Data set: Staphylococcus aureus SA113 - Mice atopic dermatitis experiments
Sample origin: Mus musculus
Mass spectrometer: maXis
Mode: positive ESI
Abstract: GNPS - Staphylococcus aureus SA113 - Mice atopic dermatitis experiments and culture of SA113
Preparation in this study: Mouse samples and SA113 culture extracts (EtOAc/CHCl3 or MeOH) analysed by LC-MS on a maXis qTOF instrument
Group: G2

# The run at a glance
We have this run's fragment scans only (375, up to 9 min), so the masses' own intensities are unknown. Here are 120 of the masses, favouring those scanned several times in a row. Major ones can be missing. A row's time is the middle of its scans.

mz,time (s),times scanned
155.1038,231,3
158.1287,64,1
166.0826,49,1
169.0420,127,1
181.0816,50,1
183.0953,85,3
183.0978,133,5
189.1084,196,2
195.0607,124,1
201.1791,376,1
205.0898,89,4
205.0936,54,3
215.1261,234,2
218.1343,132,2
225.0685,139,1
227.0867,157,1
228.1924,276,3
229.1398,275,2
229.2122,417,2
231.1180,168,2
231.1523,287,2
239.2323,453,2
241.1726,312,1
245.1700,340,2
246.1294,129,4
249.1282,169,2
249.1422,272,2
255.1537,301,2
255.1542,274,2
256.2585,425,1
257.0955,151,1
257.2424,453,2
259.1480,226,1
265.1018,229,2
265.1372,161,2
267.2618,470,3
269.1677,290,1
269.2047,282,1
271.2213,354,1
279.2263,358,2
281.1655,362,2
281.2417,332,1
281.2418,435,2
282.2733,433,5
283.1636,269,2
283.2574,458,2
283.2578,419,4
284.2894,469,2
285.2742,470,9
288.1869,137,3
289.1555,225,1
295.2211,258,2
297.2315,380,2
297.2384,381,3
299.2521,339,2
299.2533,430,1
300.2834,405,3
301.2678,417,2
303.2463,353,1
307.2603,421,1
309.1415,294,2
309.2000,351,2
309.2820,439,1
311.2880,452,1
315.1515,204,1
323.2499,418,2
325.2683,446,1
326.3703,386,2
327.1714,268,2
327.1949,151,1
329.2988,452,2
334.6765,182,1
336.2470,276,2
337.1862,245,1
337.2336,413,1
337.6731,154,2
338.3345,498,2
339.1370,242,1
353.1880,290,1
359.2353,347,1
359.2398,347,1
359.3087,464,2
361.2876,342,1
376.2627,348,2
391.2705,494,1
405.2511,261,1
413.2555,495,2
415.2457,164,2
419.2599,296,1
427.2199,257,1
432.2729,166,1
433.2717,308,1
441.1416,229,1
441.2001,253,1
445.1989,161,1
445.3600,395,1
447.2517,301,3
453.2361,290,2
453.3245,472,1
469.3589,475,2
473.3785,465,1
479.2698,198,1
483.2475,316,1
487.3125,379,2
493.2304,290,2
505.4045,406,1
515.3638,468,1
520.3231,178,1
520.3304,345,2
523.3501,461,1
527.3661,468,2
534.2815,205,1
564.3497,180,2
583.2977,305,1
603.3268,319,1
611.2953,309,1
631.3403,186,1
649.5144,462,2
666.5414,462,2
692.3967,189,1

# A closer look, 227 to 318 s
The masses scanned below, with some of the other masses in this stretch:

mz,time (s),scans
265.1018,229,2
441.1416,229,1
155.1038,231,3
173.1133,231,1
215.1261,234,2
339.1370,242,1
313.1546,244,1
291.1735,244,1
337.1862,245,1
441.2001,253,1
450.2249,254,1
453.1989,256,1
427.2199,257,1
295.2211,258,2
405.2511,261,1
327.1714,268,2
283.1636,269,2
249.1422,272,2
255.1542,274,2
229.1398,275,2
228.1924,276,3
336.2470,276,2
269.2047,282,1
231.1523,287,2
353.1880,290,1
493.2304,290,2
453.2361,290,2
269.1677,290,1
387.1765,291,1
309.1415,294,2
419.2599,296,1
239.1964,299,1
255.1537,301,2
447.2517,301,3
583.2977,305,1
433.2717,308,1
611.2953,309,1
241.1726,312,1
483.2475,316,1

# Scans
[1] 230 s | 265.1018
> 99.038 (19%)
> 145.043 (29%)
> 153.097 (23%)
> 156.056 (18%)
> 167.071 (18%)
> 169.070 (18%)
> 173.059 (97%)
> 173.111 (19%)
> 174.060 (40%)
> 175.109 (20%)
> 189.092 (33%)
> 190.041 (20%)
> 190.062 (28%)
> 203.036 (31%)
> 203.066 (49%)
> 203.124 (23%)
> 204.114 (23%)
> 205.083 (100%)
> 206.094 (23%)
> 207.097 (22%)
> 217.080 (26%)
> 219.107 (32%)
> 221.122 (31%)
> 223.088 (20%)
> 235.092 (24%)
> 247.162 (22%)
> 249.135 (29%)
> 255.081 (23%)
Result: Mass differences fit CH2O to 235.092, C2H4O2 to 205.083.

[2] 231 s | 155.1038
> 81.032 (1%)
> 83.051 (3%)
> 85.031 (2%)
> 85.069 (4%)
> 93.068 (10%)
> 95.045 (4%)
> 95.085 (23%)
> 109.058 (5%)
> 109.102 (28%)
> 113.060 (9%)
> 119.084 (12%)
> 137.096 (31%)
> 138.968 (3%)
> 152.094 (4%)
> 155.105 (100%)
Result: Mass differences fit H2O to 137.096, 2 H2O to 119.084.

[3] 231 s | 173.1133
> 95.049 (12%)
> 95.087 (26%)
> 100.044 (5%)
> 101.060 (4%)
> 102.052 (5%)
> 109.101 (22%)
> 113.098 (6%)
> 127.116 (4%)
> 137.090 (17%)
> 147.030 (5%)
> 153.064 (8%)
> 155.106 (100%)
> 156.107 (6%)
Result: Fragments with one fitting formula: 95.087 C7H11+.

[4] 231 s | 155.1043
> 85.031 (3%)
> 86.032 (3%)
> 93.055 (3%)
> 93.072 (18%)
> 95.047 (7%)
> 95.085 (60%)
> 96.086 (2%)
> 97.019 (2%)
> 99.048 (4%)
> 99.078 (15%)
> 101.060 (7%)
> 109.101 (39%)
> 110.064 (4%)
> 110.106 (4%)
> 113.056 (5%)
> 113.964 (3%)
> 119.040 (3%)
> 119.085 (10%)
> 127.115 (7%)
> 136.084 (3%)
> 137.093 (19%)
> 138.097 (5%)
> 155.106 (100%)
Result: C9H15O2+; most likely C9H14O2 as [M+H]+. No structure assigned. This scan alone may not settle the call. Estimated probability 0.71.
Assigned peaks:
95.085 C7H11+ loss of C2H4O2
101.060 C5H9O2+ loss of C4H6
109.101 C8H13+ loss of CH2O2
119.085 C9H11+ loss of 2 H2O
155.106 precursor
Candidates for C9H14O2 [M+H]+, with the chance of each:
5-pent-1-enyloxolan-2-one, CCCC=CC1CCC(=O)O1, p=10%
5-(3-methylbut-1-enyl)oxolan-2-one, CC(C)C=CC1CCC(=O)O1, p=3%
not listed, p=87%

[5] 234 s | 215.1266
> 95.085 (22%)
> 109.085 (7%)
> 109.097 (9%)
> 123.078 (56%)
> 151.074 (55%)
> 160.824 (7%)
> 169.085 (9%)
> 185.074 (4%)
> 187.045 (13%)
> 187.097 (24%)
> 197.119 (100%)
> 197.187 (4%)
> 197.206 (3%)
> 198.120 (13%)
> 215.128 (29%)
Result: Tentative composition C11H19O4+. Estimated probability 0.75.
Assigned peaks:
95.085 C7H11+
151.074 C9H11O2+
169.085 C9H13O3+ loss of C2H6O
187.097 C9H15O4+ loss of C2H4
197.119 C11H17O3+ loss of H2O
215.128 precursor

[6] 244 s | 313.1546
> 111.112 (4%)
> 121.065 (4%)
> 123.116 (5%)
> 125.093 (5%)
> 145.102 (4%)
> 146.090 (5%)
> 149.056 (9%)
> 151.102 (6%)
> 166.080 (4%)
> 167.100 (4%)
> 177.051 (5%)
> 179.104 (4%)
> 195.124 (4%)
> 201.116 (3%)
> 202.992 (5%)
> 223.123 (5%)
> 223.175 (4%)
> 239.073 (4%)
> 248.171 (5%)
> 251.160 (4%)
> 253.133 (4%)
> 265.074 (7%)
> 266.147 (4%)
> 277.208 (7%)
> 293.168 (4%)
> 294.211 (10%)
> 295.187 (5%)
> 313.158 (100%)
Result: Mass differences fit C6H10O4 to 167.100. Fragments with one fitting formula: 145.102 C11H13+.

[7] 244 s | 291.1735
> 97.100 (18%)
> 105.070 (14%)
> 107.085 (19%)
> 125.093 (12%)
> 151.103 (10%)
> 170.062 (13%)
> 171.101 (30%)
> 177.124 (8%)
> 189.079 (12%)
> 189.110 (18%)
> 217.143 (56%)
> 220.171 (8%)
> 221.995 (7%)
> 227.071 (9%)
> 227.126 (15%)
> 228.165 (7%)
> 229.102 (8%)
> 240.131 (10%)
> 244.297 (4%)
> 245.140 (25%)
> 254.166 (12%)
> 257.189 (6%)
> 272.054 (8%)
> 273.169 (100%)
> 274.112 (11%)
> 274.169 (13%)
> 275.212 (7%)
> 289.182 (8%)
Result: Fragments with one fitting formula: 105.070 C8H9+, 97.100 C7H13+.

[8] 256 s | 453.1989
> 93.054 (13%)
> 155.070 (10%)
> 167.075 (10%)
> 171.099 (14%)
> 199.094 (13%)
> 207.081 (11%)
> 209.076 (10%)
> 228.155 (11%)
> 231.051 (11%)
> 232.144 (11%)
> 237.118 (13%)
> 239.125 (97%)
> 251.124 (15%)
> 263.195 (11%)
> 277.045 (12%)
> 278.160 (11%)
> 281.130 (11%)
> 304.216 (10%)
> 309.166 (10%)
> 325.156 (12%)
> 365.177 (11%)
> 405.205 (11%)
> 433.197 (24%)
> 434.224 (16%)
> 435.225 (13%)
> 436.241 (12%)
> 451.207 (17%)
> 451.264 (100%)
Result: Mass differences fit HF to 433.197. Fragments with one fitting formula: 93.054 C3H9O3+.

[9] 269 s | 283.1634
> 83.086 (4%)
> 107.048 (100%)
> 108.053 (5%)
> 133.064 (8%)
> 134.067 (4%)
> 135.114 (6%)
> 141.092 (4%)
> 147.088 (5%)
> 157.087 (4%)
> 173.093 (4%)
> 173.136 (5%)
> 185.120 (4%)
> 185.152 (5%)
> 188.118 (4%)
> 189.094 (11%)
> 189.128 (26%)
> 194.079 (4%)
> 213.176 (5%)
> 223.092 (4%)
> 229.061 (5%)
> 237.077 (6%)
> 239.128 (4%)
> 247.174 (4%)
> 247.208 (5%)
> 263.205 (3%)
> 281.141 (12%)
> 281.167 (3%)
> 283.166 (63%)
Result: Candidate ion formulas, none certain: C14H23N2O4+, score 0.26.

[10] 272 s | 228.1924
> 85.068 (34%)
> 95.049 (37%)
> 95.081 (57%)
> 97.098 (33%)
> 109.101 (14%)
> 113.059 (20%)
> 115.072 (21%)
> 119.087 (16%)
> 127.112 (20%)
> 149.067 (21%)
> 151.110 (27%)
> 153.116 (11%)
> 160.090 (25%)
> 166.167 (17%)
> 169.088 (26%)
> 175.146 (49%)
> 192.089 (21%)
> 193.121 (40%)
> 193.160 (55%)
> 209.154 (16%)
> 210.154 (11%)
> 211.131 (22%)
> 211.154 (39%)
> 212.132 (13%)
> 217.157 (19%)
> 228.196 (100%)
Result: The ion is C13H26NO2+. This scan alone may not settle the call. Some main peaks are unassigned, so the spectrum may be mixed.

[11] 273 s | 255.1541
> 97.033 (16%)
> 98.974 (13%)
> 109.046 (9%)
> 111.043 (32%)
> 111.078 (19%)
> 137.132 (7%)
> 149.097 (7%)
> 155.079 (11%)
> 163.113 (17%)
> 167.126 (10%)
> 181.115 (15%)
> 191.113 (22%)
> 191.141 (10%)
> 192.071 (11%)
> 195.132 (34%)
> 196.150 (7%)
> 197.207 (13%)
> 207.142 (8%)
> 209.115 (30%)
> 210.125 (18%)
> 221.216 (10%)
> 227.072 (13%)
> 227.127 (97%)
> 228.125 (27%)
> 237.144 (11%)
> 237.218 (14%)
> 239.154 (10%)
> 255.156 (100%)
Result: Mass differences fit H2O to 237.144, C2H6O to 209.115, CH2O2 + H2O to 191.141.

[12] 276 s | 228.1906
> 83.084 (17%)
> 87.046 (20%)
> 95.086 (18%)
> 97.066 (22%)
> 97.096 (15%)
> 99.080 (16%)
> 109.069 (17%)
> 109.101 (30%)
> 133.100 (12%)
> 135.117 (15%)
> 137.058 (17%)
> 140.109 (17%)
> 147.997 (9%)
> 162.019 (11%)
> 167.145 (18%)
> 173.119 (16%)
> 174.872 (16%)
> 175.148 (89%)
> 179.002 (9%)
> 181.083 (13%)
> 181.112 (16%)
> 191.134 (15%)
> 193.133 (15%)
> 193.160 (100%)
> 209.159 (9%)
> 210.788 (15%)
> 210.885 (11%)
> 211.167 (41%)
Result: Mass differences fit NH3 to 211.167.

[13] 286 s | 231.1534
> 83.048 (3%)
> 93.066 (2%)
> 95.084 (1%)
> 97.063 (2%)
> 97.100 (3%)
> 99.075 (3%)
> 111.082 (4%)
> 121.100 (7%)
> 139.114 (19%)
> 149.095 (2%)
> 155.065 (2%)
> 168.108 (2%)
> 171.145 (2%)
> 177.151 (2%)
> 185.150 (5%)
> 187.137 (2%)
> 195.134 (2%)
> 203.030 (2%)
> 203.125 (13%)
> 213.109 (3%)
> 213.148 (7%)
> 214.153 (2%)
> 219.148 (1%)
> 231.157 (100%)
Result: Mass differences fit C2H4 to 203.125, 2 H2O to 195.134, CH2O2 to 185.150. Fragments with one fitting formula: 139.114 C9H15O+, 111.082 C7H11O+.

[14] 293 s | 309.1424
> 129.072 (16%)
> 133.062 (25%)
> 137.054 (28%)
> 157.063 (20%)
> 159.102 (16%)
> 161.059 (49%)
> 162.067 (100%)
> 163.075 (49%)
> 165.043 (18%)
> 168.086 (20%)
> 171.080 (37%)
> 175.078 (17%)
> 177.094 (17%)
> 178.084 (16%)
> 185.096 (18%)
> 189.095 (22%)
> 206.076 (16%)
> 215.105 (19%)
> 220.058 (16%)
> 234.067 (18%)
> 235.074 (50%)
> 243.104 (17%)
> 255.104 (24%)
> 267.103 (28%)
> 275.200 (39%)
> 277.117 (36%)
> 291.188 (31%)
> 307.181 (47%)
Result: Candidate ion formulas, none certain: C15H21N2O5+, score 0.34.

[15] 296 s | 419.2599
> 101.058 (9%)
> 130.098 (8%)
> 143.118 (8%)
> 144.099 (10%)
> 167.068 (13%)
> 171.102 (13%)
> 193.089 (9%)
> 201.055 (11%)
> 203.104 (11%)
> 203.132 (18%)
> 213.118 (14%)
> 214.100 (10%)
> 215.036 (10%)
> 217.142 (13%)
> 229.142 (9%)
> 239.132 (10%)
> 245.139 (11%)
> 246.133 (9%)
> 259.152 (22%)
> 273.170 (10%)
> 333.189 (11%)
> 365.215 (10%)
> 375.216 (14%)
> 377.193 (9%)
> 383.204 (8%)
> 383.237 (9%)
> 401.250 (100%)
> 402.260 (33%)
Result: Candidate ion formulas, none certain: C20H36N4NaO4+, score 0.08. Mass differences fit H2O to 401.250.

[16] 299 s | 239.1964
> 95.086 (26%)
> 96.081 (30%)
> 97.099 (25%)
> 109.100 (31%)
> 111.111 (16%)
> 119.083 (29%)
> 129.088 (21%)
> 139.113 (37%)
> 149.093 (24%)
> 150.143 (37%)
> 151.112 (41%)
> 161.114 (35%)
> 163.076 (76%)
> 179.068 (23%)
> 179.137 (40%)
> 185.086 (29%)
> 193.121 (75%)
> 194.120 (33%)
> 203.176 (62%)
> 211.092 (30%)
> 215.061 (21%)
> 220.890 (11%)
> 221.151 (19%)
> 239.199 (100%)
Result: Mass differences fit 2 H2O to 203.176.

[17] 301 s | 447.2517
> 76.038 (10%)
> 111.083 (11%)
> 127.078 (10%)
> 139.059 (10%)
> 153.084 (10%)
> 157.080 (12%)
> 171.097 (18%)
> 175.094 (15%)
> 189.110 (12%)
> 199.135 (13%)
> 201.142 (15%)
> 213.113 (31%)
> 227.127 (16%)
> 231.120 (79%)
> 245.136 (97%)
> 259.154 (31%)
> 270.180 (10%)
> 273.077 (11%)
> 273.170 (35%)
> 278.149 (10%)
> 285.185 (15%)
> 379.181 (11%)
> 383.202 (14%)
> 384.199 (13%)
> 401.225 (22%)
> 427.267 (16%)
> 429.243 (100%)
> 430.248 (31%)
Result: Mass differences fit H2O to 429.243. Fragments with one fitting formula: 76.038 C2H6NO2+.

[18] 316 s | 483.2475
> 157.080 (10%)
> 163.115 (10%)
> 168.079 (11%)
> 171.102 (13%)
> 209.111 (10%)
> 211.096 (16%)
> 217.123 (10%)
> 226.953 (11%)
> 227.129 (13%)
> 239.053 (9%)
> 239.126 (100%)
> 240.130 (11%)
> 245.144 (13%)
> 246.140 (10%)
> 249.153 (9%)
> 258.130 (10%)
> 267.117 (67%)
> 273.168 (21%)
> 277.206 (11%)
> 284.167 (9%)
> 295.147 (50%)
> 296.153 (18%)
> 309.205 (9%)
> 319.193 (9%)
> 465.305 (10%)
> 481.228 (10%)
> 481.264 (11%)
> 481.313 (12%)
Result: Tentative composition C23H40NaO9+. This ion alone may not settle the call.

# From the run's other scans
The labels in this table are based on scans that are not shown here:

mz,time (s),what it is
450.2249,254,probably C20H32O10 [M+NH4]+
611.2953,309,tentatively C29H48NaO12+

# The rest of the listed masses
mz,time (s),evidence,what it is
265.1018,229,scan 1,unknown
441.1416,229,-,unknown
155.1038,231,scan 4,probably C9H14O2 [M+H]+
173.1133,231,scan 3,unknown
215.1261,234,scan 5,tentatively C11H19O4+
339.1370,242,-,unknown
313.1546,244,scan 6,unknown
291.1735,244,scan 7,unknown
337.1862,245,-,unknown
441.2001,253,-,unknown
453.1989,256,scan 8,unknown
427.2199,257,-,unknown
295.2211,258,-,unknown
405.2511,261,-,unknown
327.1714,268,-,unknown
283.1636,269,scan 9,unknown
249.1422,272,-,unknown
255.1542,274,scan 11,unknown
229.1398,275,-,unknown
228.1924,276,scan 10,probably C13H26NO2+ (the spectrum may be mixed)
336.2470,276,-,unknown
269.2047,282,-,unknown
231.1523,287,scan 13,unknown
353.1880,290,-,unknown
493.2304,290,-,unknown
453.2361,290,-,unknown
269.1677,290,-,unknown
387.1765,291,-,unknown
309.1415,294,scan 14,unknown
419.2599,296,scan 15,unknown
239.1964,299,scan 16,unknown
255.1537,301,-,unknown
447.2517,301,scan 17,unknown
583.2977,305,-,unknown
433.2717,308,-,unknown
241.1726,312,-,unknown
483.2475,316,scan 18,tentatively C23H40NaO9+